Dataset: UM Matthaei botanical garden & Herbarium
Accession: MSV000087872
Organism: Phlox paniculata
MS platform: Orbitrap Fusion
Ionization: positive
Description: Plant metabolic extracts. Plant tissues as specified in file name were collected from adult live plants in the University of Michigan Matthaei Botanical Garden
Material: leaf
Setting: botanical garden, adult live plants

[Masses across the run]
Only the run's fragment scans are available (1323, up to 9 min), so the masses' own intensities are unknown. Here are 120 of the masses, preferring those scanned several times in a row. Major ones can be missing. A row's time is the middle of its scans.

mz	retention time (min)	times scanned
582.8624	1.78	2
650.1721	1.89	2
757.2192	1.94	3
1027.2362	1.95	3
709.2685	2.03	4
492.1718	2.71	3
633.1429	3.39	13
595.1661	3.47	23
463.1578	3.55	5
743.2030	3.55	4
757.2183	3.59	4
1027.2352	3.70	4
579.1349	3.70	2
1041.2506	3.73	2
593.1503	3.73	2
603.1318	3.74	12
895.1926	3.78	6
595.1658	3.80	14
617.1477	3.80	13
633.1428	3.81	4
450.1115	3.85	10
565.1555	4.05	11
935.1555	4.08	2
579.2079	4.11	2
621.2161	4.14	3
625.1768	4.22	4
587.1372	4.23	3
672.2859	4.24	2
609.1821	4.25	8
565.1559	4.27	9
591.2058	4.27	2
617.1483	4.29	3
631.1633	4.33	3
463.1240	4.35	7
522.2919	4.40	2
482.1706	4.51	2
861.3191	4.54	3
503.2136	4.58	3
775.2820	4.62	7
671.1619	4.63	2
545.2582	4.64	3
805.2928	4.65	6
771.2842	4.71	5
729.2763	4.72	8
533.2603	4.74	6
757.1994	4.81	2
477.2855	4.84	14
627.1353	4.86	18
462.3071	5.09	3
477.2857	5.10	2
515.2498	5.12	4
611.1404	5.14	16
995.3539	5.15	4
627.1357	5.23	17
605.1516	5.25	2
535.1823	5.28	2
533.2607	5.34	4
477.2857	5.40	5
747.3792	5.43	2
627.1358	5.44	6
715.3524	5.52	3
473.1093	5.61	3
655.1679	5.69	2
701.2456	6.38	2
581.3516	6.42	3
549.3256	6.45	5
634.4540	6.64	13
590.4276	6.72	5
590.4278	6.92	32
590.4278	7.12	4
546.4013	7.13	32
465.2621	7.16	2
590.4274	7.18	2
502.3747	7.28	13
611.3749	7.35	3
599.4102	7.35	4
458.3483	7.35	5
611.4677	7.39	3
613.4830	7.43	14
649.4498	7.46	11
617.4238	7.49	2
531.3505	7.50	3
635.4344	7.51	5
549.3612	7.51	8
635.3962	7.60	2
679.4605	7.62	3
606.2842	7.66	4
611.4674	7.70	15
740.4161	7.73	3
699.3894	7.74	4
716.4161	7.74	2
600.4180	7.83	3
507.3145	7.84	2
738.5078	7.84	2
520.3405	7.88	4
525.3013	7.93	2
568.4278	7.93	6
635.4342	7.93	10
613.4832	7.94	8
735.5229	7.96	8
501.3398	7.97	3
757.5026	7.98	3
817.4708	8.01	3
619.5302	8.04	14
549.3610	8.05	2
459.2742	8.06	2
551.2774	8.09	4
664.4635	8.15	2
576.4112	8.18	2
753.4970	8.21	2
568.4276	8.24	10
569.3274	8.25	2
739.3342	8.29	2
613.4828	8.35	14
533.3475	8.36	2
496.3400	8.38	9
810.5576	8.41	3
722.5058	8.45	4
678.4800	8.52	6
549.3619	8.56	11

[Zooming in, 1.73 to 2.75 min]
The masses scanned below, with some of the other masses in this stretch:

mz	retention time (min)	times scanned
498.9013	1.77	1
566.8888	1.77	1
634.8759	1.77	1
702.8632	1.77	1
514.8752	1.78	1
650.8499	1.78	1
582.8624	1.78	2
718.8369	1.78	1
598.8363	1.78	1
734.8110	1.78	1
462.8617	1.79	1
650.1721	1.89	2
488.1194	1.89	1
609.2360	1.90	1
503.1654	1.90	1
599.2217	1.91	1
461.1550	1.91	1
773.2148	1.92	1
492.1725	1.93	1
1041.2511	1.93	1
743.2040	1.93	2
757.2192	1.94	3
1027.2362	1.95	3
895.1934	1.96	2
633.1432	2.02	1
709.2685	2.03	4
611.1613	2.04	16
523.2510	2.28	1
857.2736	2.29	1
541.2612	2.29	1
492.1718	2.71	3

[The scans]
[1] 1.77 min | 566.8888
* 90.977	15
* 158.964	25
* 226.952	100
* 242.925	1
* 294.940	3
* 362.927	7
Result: Likely salt cluster ion.

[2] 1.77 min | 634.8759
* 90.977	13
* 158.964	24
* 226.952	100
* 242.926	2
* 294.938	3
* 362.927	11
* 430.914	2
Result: Likely salt cluster ion.

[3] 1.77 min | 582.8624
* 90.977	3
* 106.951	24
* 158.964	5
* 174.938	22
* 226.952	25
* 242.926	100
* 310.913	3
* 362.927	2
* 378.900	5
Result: Likely inorganic or metal-containing ion.

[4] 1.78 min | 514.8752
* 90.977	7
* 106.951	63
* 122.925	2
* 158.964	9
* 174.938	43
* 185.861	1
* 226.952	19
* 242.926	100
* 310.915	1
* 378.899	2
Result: Likely inorganic or metal-containing ion.

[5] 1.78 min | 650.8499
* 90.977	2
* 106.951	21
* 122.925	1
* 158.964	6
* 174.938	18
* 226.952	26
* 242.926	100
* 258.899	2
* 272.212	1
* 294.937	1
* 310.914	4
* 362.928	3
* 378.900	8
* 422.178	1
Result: Likely inorganic or metal-containing ion.

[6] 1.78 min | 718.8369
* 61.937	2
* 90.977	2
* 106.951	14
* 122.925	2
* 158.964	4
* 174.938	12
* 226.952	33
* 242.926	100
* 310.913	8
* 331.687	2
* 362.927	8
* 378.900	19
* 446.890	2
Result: Likely salt cluster ion: C10H10O20Na10K+.

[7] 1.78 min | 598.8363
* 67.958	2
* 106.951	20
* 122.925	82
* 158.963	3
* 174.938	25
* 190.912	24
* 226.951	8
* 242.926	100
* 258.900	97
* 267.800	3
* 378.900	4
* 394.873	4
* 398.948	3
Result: Likely inorganic or metal-containing ion.

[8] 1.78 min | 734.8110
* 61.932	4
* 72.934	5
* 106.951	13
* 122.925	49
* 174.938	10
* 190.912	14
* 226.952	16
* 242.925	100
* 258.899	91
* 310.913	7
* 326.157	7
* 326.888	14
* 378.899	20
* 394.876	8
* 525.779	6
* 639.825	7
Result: Likely salt cluster ion: C10O10F15Na4K2+.

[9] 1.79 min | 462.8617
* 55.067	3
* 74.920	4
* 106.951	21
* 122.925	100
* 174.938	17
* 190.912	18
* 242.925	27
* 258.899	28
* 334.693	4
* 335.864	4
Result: Likely inorganic or metal-containing ion.

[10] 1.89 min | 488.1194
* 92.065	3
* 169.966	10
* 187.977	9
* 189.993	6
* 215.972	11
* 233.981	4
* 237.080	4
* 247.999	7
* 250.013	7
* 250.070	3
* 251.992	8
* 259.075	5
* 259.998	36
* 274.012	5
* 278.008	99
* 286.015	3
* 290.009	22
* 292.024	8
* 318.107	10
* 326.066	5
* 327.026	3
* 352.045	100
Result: No annotation.

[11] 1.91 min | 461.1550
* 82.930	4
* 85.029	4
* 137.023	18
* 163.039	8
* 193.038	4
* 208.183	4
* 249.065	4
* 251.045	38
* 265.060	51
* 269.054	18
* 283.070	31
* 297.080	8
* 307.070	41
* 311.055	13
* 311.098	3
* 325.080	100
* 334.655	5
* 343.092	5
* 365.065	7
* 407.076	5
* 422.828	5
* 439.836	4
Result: Formula candidates: C22H25N2O9+, score 0.44.

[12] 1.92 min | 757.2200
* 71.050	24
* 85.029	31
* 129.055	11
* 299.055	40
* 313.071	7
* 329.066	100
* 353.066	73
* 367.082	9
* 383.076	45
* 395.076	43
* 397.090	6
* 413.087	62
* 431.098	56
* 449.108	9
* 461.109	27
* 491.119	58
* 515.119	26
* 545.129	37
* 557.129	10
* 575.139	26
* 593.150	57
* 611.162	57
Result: Composition C33H41O20+; not identified further.
Peak formulas, by exact mass:
611.162: C27H31O16+
593.150: C27H29O15+
575.139: C27H27O14+
545.129: C26H25O13+
515.119: C25H23O12+
491.119: C23H23O12+
461.109: C22H21O11+
449.108: C21H21O11+
431.098: C21H19O10+
413.087: C21H17O9+
395.076: C21H15O8+
383.076: C20H15O8+
367.082: C20H15O7+
353.066: C19H13O7+
329.066: C17H13O7+
313.071: C17H13O6+
299.055: C16H11O6+
129.055: C6H9O3+
85.029: C4H5O2+
71.050: C4H7O+

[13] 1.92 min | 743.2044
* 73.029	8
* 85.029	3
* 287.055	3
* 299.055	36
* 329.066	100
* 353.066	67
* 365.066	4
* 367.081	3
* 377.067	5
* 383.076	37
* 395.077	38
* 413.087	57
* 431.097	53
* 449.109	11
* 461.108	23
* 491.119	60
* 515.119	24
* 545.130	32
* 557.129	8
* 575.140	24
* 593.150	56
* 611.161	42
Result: Composition C32H39O20+; not identified further. Class: Flavonoids.
Peak formulas, by exact mass:
611.161: C27H31O16+
593.150: C27H29O15+
575.140: C27H27O14+
545.130: C26H25O13+
515.119: C25H23O12+
491.119: C23H23O12+
461.108: C22H21O11+
449.109: C21H21O11+
431.097: C21H19O10+
413.087: C21H17O9+
395.077: C21H15O8+
383.076: C20H15O8+
377.067: C21H13O7+
365.066: C20H13O7+
353.066: C19H13O7+
329.066: C17H13O7+
299.055: C16H11O6+
73.029: C3H5O2+

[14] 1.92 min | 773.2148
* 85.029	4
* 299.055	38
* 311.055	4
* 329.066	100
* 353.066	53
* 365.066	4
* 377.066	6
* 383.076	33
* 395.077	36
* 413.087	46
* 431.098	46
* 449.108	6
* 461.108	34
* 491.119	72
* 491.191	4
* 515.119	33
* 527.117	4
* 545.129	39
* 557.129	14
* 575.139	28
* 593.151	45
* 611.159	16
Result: C33H41O21+; most likely C33H40O21 as [M+H]+. No structure assigned. Class: Flavonoids.
Peak formulas, by exact mass:
611.159: C27H31O16+
593.151: C27H29O15+
575.139: C27H27O14+
545.129: C26H25O13+
515.119: C25H23O12+
491.119: C23H23O12+
461.108: C22H21O11+
449.108: C21H21O11+
431.098: C21H19O10+
413.087: C21H17O9+
395.077: C21H15O8+
383.076: C20H15O8+
377.066: C21H13O7+
365.066: C20H13O7+
353.066: C19H13O7+
329.066: C17H13O7+
299.055: C16H11O6+

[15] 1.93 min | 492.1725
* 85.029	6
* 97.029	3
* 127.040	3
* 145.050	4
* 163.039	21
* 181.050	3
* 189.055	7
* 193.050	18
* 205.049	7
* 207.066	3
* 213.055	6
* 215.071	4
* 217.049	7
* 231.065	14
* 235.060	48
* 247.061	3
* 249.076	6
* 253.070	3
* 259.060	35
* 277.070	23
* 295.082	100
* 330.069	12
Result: C20H30NO13+; most likely C20H26O13 as [M+NH4]+. No structure assigned.
Peak formulas, by exact mass:
295.082: C14H15O7+
259.060: C14H11O5+
249.076: C13H13O5+
235.060: C12H11O5+
231.065: C13H11O4+
217.049: C12H9O4+
215.071: C13H11O3+
213.055: C13H9O3+
205.049: C11H9O4+
193.050: C10H9O4+
189.055: C11H9O3+
163.039: C9H7O3+
145.050: C6H9O4+
85.029: C4H5O2+

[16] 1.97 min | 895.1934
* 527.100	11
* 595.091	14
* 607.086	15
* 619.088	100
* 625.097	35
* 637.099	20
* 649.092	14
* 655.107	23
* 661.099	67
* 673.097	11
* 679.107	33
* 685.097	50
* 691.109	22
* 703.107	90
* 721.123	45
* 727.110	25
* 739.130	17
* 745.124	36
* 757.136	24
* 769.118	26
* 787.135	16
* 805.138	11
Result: C42H39O22+; most likely C42H38O22 as [M+H]+. No structure assigned.

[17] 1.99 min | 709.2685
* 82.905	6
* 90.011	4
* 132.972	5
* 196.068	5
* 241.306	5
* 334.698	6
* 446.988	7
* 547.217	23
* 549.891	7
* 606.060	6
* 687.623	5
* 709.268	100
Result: [M+Na]+ of C32H46O16; probably Secoisolariciresinol diglucoside, COc1cc(CC(COC2OC(CO)C(O)C(O)C2O)C(COC2OC(CO)C(O)C(O)C2O)Cc2ccc(O)c(OC)c2)ccc1O or a near isomer.

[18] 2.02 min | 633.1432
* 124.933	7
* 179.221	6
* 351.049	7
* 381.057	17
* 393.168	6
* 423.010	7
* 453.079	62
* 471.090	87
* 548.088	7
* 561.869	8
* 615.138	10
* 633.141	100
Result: Tentatively Lutonarin, O=c1cc(-c2ccc(O)c(O)c2)oc2cc(OC3OC(CO)C(O)C(O)C3O)c(C3OC(CO)C(O)C(O)C3O)c(O)c12 or a related isomer (C27H30O16, [M+Na]+).
Chance of each structure for C27H30O16 [M+Na]+:
Lutonarin, O=c1cc(-c2ccc(O)c(O)c2)oc2cc(OC3OC(CO)C(O)C(O)C3O)c(C3OC(CO)C(O)C(O)C3O)c(O)c12 19%
Meloside L, O=c1cc(-c2ccc(O)c(O)c2)oc2cc(O)c(C3OC(CO)C(O)C(O)C3OC3OC(CO)C(O)C(O)C3O)c(O)c12 6%
2''-O-Galactopyranosylorientin, O=c1cc(-c2ccc(O)c(O)c2)oc2c(C3OC(CO)C(O)C(O)C3OC3OC(CO)C(O)C(O)C3O)c(O)cc(O)c12 4%
not listed 71%
Peak formulas, by exact mass:
633.141: precursor
471.090: C21H20NaO11+
453.079: C21H18NaO10+
381.057: C18H14NaO8+

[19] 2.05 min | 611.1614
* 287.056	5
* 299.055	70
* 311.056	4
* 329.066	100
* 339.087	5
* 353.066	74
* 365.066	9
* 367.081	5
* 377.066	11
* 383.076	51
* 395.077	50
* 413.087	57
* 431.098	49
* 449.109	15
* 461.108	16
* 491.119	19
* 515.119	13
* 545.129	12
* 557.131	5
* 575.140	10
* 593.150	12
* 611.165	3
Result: Composition C27H31O16+; not identified further. Class: Flavonoids.
Peak formulas, by exact mass:
611.165: precursor
593.150: C27H29O15+
575.140: C27H27O14+
557.131: C27H25O13+
545.129: C26H25O13+
515.119: C25H23O12+
491.119: C23H23O12+
461.108: C22H21O11+
449.109: C21H21O11+
431.098: C21H19O10+
413.087: C21H17O9+
383.076: C20H15O8+
367.081: C20H15O7+
353.066: C19H13O7+
339.087: C19H15O6+
329.066: C17H13O7+
311.056: C17H11O6+
299.055: C16H11O6+
287.056: C15H11O6+

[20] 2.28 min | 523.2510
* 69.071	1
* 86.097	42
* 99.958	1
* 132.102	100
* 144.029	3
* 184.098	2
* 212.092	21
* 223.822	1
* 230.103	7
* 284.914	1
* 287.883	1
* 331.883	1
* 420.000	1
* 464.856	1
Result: Small ions: 132.102 C6H14NO2+, 86.097 C5H12N+. Formula candidates: C22H39N2O12+, score 0.27.

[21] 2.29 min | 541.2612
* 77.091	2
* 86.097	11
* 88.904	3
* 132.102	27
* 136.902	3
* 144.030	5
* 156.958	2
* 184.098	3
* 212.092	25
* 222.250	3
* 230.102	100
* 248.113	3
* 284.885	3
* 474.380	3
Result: Tentative composition C22H41N2O13+.
Chance of each structure for C22H40N2O13 [M+H]+:
COC1OC(C)C(NC(=O)C(O)CCO)C(O)C1OC1OC(C)C(NC(=O)C(O)CCO)C(O)C1OC 44%
not listed 56%
Peak formulas, by exact mass:
230.102: C10H16NO5+
212.092: C10H14NO4+
144.030: C5H6NO4+
132.102: C6H14NO2+
86.097: C5H12N+

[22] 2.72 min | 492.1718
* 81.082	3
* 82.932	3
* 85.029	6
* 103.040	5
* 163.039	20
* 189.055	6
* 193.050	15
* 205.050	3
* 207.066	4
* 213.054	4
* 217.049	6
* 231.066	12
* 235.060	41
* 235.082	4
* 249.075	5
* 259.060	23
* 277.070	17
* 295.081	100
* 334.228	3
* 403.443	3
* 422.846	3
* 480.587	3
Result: C20H30NO13+; most likely C20H26O13 as [M+NH4]+. No structure assigned.
Peak formulas, by exact mass:
295.081: C14H15O7+
259.060: C14H11O5+
249.075: C13H13O5+
235.082: C9H15O7+
235.060: C12H11O5+
231.066: C13H11O4+
217.049: C12H9O4+
213.054: C13H9O3+
207.066: C11H11O4+
193.050: C10H9O4+
189.055: C11H9O3+
163.039: C9H7O3+
103.040: C4H7O3+
85.029: C4H5O2+

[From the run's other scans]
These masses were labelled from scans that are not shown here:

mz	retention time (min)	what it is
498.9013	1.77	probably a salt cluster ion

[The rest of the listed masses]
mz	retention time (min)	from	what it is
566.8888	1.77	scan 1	probably a salt cluster ion
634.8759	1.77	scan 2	probably a salt cluster ion
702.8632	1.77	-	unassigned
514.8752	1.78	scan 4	probably an inorganic or metal-containing ion
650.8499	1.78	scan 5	probably an inorganic or metal-containing ion
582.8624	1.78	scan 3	probably an inorganic or metal-containing ion
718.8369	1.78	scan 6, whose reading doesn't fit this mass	unassigned
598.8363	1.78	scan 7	probably an inorganic or metal-containing ion
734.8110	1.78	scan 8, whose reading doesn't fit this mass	unassigned
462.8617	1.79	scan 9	probably an inorganic or metal-containing ion
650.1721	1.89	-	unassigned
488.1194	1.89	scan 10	unassigned
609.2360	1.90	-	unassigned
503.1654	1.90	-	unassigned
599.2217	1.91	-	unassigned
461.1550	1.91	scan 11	unassigned
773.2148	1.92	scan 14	probably C33H40O21 [M+H]+
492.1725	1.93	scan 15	probably C20H26O13 [M+NH4]+
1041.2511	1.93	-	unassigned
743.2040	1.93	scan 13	C32H39O20+
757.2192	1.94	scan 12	C33H41O20+
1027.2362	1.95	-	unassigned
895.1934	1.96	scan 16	probably C42H38O22 [M+H]+
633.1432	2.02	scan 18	tentatively Lutonarin or an isomer, C27H30O16 [M+Na]+
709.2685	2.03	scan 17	likely Secoisolariciresinol diglucoside or an isomer, C32H46O16 [M+Na]+
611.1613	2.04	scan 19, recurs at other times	C27H31O16+ (perhaps background, or a peak's tail)
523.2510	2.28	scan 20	unassigned
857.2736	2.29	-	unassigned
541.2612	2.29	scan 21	tentatively C22H41N2O13+
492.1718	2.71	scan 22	probably C20H26O13 [M+NH4]+